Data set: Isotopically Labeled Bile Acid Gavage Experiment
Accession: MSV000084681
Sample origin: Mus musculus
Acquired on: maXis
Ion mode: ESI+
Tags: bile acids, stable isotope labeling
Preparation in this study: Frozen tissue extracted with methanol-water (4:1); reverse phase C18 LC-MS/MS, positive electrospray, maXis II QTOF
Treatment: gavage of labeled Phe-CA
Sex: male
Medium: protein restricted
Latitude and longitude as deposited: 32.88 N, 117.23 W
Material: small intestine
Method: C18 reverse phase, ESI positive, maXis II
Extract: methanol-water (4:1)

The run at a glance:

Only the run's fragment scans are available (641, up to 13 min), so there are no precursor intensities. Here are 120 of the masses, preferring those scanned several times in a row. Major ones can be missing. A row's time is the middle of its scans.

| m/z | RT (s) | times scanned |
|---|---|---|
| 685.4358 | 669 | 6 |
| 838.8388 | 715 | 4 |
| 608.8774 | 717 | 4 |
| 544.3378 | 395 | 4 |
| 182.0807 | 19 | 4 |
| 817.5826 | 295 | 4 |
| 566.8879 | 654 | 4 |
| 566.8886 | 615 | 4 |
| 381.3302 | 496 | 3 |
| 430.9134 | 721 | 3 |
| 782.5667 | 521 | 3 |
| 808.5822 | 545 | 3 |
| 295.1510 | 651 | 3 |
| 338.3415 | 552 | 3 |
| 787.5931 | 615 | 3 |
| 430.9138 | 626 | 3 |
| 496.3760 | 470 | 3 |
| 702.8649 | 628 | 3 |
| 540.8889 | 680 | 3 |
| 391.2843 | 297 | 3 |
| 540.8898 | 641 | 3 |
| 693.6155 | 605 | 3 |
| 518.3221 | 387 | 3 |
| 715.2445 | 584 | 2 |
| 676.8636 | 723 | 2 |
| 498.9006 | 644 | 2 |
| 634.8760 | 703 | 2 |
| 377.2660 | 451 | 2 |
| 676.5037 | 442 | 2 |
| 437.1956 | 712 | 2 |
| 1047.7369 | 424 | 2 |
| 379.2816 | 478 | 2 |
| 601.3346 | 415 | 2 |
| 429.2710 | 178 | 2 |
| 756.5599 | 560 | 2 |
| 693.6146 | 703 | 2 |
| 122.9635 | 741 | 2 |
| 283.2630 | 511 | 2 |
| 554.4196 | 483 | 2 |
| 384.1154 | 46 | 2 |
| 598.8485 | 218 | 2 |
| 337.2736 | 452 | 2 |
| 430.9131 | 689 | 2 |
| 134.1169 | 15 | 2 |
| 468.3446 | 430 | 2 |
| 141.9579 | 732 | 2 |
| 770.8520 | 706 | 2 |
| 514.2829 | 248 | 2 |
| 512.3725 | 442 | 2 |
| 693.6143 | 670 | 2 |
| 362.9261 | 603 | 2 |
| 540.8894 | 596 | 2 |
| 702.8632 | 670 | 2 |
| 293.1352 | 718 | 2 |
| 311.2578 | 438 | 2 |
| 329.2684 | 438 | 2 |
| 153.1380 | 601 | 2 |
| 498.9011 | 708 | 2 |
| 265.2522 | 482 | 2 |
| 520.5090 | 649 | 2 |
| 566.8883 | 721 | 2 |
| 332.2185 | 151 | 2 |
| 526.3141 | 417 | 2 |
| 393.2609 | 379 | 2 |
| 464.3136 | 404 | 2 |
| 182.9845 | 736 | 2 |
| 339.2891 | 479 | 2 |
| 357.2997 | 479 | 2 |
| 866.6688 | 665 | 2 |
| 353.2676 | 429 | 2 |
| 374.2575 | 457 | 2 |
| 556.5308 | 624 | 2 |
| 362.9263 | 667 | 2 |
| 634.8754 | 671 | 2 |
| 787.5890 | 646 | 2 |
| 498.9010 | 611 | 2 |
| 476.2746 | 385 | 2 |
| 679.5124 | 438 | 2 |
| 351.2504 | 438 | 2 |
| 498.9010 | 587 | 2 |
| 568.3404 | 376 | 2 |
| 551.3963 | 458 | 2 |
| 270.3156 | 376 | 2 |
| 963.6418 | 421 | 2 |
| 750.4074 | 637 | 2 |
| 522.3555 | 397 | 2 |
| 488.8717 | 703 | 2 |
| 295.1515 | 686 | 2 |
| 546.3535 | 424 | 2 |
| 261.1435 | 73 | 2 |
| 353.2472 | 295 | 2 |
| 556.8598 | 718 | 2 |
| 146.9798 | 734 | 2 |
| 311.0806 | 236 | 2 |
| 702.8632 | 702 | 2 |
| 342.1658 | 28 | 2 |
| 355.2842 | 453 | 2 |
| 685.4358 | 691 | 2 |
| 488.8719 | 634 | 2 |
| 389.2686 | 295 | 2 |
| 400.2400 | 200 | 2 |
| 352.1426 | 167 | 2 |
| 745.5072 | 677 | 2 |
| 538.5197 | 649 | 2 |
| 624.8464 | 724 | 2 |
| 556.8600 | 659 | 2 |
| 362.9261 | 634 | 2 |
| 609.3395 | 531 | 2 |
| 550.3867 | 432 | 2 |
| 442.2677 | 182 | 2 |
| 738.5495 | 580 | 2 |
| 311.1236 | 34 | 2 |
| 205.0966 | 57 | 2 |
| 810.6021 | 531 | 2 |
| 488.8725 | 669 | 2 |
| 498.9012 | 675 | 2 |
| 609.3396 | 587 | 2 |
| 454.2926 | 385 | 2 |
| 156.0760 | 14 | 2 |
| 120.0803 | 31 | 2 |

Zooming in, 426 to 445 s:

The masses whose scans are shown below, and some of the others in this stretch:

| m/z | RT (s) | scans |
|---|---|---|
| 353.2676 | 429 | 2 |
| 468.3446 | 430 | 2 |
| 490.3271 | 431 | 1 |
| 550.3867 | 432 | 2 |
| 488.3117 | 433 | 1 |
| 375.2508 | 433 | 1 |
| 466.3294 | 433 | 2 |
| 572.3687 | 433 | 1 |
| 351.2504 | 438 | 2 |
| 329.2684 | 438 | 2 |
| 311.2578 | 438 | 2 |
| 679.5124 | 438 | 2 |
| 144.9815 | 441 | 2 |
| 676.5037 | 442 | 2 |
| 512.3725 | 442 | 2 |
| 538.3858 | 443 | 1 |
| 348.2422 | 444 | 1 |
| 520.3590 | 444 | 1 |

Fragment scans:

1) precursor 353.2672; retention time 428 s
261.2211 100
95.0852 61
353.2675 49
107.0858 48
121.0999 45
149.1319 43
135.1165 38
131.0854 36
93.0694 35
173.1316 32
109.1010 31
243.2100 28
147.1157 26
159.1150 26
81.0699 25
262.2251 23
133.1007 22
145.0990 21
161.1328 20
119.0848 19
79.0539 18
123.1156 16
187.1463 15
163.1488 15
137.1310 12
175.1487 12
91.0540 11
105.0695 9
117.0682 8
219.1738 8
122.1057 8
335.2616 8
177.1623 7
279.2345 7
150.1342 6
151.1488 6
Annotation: A weak lead: MG 18:3, C21H36O4, [M+H]+. Confidence 0.56.
Assigned peaks: 79.0539: C6H7+; 81.0699: C6H9+; 91.0540: C7H7+; 93.0694: C7H9+; 95.0852: C7H11+; 105.0695: C8H9+; 107.0858: C8H11+; 109.1010: C8H13+; 119.0848: C9H11+; 121.0999: C9H13+; 123.1156: C9H15+; 131.0854: C10H11+; 133.1007: C10H13+; 135.1165: C10H15+; 147.1157: C11H15+; 149.1319: C11H17+; 161.1328: C12H17+; 173.1316: C13H17+; 177.1623: C13H21+; 219.1738: C15H23O+; 243.2100: C18H27+; 261.2211: C18H29O+ (C3H8O3 lost); 353.2675: C21H37O4+ precursor

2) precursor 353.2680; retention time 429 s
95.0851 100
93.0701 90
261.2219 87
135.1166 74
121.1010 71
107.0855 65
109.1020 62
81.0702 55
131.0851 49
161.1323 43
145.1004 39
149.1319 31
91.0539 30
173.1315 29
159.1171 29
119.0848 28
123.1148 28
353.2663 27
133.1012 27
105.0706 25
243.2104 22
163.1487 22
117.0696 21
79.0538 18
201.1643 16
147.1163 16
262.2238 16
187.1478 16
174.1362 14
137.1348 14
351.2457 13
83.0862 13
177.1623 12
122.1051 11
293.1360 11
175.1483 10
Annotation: A weak lead: MG 18:3, C21H36O4, [M+H]+. Confidence 0.56.
Assigned peaks: 79.0538: C6H7+; 81.0702: C6H9+; 83.0862: C6H11+; 91.0539: C7H7+; 93.0701: C7H9+; 95.0851: C7H11+; 107.0855: C8H11+; 117.0696: C9H9+; 119.0848: C9H11+; 121.1010: C9H13+; 131.0851: C10H11+; 133.1012: C10H13+; 135.1166: C10H15+; 145.1004: C11H13+; 147.1163: C11H15+; 149.1319: C11H17+; 159.1171: C12H15+; 161.1323: C12H17+; 173.1315: C13H17+; 175.1483: C13H19+; 177.1623: C13H21+; 187.1478: C14H19+; 243.2104: C18H27+; 353.2663: C21H37O4+ precursor

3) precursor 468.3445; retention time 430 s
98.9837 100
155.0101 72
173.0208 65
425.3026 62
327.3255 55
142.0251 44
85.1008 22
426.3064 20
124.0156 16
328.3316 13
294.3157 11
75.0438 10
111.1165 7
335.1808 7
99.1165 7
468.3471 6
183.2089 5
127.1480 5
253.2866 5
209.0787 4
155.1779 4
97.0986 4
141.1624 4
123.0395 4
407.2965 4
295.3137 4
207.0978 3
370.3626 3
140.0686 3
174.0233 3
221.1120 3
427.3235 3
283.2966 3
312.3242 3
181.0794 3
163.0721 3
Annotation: A weak lead: LPE O-18:0, C23H50NO6P, [M+H]+. Confidence 0.51.
Assigned peaks: 75.0438: C3H7O2+; 85.1008: C6H13+; 98.9837: H4O4P+; 99.1165: C7H15+; 111.1165: C8H15+; 124.0156: C2H7NO3P+; 127.1480: C9H19+; 142.0251: C2H9NO4P+; 155.0101: C3H8O5P+; 173.0208: C3H10O6P+; 294.3157: C20H40N+; 327.3255: C21H43O2+; 425.3026: C21H46O6P+ (C2H5N lost); 468.3471: C23H51NO6P+ precursor

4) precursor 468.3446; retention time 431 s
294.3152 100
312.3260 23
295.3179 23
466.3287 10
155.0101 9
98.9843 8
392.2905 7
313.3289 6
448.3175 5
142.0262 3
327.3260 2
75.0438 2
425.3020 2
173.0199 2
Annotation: Probably LPE O-18:0, C23H50NO6P, as [M+H]+. Confidence 0.89.
Assigned peaks: 98.9843: H4O4P+; 155.0101: C3H8O5P+; 294.3152: C20H40N+; 312.3260: C20H42NO+; 392.2905: C20H43NO4P+ (C3H8O2 lost)

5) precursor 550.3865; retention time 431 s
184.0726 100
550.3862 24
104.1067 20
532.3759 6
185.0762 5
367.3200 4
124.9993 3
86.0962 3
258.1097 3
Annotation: Fragments are those of a lysophosphatidylcholine. Mass fits LPC 20:1, C28H56NO7P, as [M+H]+.
Assigned peaks: 104.1067: C5H14NO+; 184.0726: C5H15NO4P+; 532.3759: C28H55NO6P+ (H2O lost); 550.3862: C28H57NO7P+ precursor

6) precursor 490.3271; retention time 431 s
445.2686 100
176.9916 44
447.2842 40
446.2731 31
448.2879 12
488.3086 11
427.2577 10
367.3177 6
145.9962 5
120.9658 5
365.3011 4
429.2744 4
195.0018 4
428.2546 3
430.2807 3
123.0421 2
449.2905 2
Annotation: Elutes with scan 4, and together they fit one molecule, C23H50NO6P, as [M+H]+ there and [M+Na]+ here. A weak lead: LPE O-18:0, C23H50NO6P, [M+Na]+. Confidence 0.65.
Assigned peaks: 176.9916: C3H7NaO5P+; 365.3011: C21H42NaO3+; 367.3177: C21H44NaO3+; 429.2744: C21H43NaO5P+ (C2H7NO lost); 445.2686: C21H43NaO6P+ (C2H7N lost); 447.2842: C21H45NaO6P+ (C2H5N lost)

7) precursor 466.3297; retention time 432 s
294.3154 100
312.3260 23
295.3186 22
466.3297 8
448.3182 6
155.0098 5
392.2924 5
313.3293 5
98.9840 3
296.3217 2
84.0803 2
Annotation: C23H49NO6P+; most likely C23H48NO6P as [M+H]+. No structure assigned. Confidence 0.98. Class: Glycerophospholipids.
Assigned peaks: 155.0098: C3H8O5P+; 294.3154: C20H40N+; 312.3260: C20H42NO+; 392.2924: C20H43NO4P+ (C3H6O2 lost); 448.3182: C23H47NO5P+ (H2O lost); 466.3297: C23H49NO6P+ precursor
Possible structures for C23H48NO6P [M+H]+ (probability): CCCCCCCCC=CCCCCCCCCNCCOP(=O)(O)OCC(O)CO (in silico), p=0.09; something else, p=0.91

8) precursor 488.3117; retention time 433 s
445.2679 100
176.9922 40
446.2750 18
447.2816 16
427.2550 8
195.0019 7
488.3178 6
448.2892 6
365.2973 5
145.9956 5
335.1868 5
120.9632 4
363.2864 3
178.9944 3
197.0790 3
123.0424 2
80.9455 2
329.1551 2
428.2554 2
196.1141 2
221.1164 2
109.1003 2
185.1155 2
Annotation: Comes out with scan 7, and the two masses fit one molecule, C23H48NO6P, as [M+H]+ there and [M+Na]+ here. Probably LPE O-18:1, C23H48NO6P, as [M+Na]+. Confidence 0.70.
Assigned peaks: 176.9922: C3H7NaO5P+; 195.0019: C3H9NaO6P+; 445.2679: C21H43NaO6P+ (C2H5N lost); 447.2816: C21H45NaO6P+ (C2H3N lost)

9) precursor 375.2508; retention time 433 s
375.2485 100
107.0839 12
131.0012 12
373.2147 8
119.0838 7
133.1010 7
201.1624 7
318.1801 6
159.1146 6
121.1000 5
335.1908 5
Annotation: Appears at about the same time as scan 1, and the two masses fit one molecule, C21H36O4, as [M+H]+ there and [M+Na]+ here. The ion is then C21H36NaO4+.

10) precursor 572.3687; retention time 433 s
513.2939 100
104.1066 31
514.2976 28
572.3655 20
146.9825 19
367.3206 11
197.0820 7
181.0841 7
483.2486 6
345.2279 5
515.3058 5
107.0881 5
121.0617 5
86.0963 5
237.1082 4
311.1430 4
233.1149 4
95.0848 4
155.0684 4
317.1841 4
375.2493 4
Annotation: Appears at about the same time as scan 5, and together they fit one molecule, C28H56NO7P, as [M+H]+ there and [M+Na]+ here. So this ion is probably C28H56NNaO7P+.
Assigned peaks: 86.0963: C5H12N+; 104.1066: C5H14NO+; 121.0617: C6H10NaO+; 237.1082: C11H18NaO4+; 367.3206: C23H43O3+; 513.2939: C25H47NaO7P+ (C3H9N lost); 572.3655: C28H56NNaO7P+ precursor

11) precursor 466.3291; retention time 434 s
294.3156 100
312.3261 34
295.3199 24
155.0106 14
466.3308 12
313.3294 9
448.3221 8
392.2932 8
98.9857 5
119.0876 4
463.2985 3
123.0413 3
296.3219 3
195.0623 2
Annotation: Elutes with scan 8, and the two masses fit one molecule, C23H48NO6P, as [M+Na]+ there and [M+H]+ here. A weak lead: LPE O-18:1, C23H48NO6P, [M+H]+. Another ion of the same compound would help confirm this. Confidence 0.67.
Assigned peaks: 155.0106: C3H8O5P+; 294.3156: C20H40N+; 312.3261: C20H42NO+; 466.3308: C23H49NO6P+ precursor

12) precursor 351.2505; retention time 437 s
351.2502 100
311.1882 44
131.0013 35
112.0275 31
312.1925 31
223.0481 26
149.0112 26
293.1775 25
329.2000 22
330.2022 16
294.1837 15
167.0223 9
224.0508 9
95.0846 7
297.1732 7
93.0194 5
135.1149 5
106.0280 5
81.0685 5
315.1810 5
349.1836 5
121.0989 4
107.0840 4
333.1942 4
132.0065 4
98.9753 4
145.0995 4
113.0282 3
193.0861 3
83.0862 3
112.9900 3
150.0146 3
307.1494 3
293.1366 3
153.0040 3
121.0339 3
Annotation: The ion is C19H36NaO4+. Another ion of the same compound would help confirm this. Some main peaks are unassigned, so the spectrum may be mixed.

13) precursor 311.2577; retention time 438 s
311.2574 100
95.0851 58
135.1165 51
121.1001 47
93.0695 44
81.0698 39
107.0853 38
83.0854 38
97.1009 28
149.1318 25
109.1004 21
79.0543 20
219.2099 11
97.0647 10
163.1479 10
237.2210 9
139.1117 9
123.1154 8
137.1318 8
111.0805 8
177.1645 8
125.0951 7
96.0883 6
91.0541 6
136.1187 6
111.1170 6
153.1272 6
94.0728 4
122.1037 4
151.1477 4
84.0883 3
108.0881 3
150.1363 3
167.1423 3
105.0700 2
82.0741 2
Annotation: The ion is C19H35O3+. Confidence 1.00.
Assigned peaks: 79.0543: C6H7+; 81.0698: C6H9+; 83.0854: C6H11+; 91.0541: C7H7+; 93.0695: C7H9+; 95.0851: C7H11+; 97.0647: C6H9O+; 97.1009: C7H13+; 105.0700: C8H9+; 107.0853: C8H11+; 109.1004: C8H13+; 111.0805: C7H11O+; 111.1170: C8H15+; 121.1001: C9H13+; 125.0951: C8H13O+; 135.1165: C10H15+; 137.1318: C10H17+; 139.1117: C9H15O+; 149.1318: C11H17+; 151.1477: C11H19+; 153.1272: C10H17O+; 163.1479: C12H19+; 167.1423: C11H19O+; 219.2099: C16H27+ (C3H8O3 lost); 237.2210: C16H29O+ (C3H6O2 lost); 311.2574: C19H35O3+ precursor

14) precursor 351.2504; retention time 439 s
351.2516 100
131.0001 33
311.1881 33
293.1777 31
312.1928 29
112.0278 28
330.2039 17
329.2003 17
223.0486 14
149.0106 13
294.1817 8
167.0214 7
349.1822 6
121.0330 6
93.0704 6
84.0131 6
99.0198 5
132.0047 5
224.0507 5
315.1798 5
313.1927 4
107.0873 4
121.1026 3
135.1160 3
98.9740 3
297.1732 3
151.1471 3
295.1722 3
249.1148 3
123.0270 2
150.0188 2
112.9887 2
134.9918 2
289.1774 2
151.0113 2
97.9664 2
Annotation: Small ions: 151.1471 C11H19+, 135.1160 C10H15+.

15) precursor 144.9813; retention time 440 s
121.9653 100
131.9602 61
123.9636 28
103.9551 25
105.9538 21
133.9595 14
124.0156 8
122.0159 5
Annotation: Reads as inorganic or metal-containing ion. Confidence 0.80.

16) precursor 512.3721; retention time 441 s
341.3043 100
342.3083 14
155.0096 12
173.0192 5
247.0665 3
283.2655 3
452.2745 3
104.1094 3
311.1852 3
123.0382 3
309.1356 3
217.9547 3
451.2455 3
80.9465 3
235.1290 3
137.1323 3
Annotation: Ranked ion formulas (unconfirmed): C25H55NO7P+, score 0.17.

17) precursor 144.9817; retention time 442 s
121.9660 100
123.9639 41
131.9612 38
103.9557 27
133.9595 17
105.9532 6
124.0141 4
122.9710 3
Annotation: Reads as inorganic or metal-containing ion. Confidence 0.80.

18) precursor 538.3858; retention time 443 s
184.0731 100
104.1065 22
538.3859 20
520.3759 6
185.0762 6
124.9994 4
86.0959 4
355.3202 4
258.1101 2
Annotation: [M+H]+ of LPC 19:0, C27H56NO7P (rule-based lipid annotation).
Assigned peaks: 104.1065: C5H14NO+; 184.0731: C5H15NO4P+; 520.3759: C27H55NO6P+ (H2O lost); 538.3859: C27H57NO7P+ precursor

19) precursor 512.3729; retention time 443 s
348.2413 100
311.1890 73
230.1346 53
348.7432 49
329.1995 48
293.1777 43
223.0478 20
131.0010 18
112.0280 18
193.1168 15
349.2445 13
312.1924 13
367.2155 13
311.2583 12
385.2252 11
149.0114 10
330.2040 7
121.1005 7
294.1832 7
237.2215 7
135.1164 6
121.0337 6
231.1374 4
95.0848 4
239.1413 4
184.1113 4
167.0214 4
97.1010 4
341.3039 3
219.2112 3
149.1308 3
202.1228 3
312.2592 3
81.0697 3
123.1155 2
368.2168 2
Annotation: Small ions: 135.1164 C10H15+, 121.1005 C9H13+.

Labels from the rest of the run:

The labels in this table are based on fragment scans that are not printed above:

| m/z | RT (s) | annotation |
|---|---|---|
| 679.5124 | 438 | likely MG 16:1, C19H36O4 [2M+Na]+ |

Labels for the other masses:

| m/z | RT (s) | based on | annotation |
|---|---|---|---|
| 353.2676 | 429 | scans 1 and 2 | tentatively MG 18:3, C21H36O4 [M+H]+ |
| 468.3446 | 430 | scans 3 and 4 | likely LPE O-18:0, C23H50NO6P [M+H]+ |
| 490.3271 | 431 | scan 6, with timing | probably [M+Na]+ of the molecule that gives 468.3446 (likely LPE O-18:0) |
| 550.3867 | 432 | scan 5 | LPC 20:1, C28H56NO7P [M+H]+ |
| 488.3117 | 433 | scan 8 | likely LPE O-18:1, C23H48NO6P [M+Na]+ |
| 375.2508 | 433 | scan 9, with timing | probably [M+Na]+ of the molecule that gives 353.2676 (tentatively MG 18:3) |
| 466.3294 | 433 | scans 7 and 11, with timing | probably [M+H]+ of the molecule that gives 488.3117 (likely LPE O-18:1) |
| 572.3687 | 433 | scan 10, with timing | probably [M+Na]+ of the molecule that gives 550.3867 (LPC 20:1) |
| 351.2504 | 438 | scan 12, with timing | probably [M+Na]+ of the molecule that gives 679.5124 (likely MG 16:1) |
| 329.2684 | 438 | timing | probably [M+H]+ of the molecule that gives 679.5124 (likely MG 16:1) |
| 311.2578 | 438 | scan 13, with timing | probably [M+H-H2O]+ of the molecule that gives 679.5124 (likely MG 16:1) |
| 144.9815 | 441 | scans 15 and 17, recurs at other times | probably an inorganic or metal-containing ion (perhaps background, or a peak's tail) |
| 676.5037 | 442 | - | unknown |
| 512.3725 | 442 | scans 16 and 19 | unknown |
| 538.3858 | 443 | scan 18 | LPC 19:0, C27H56NO7P [M+H]+ |
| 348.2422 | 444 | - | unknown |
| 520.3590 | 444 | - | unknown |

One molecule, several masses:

- At 429 s, 2 masses probably come from one molecule, tentatively MG 18:3 (C21H36O4): 353.2676 [M+H]+ and 375.2508 [M+Na]+.
- At 430 s, 2 masses probably come from one molecule, likely LPE O-18:0 (C23H50NO6P): 468.3446 [M+H]+ and 490.3271 [M+Na]+.
- At 432 s, 2 masses probably come from one molecule, LPC 20:1 (C28H56NO7P): 550.3867 [M+H]+ and 572.3687 [M+Na]+.
- At 433 s, 2 masses probably come from one molecule, likely LPE O-18:1 (C23H48NO6P): 488.3117 [M+Na]+ and 466.3294 [M+H]+.
- At 438 s, 4 masses probably come from one molecule, likely MG 16:1 (C19H36O4): 679.5124 [2M+Na]+, 329.2684 [M+H]+, 351.2504 [M+Na]+ and 311.2578 [M+H-H2O]+.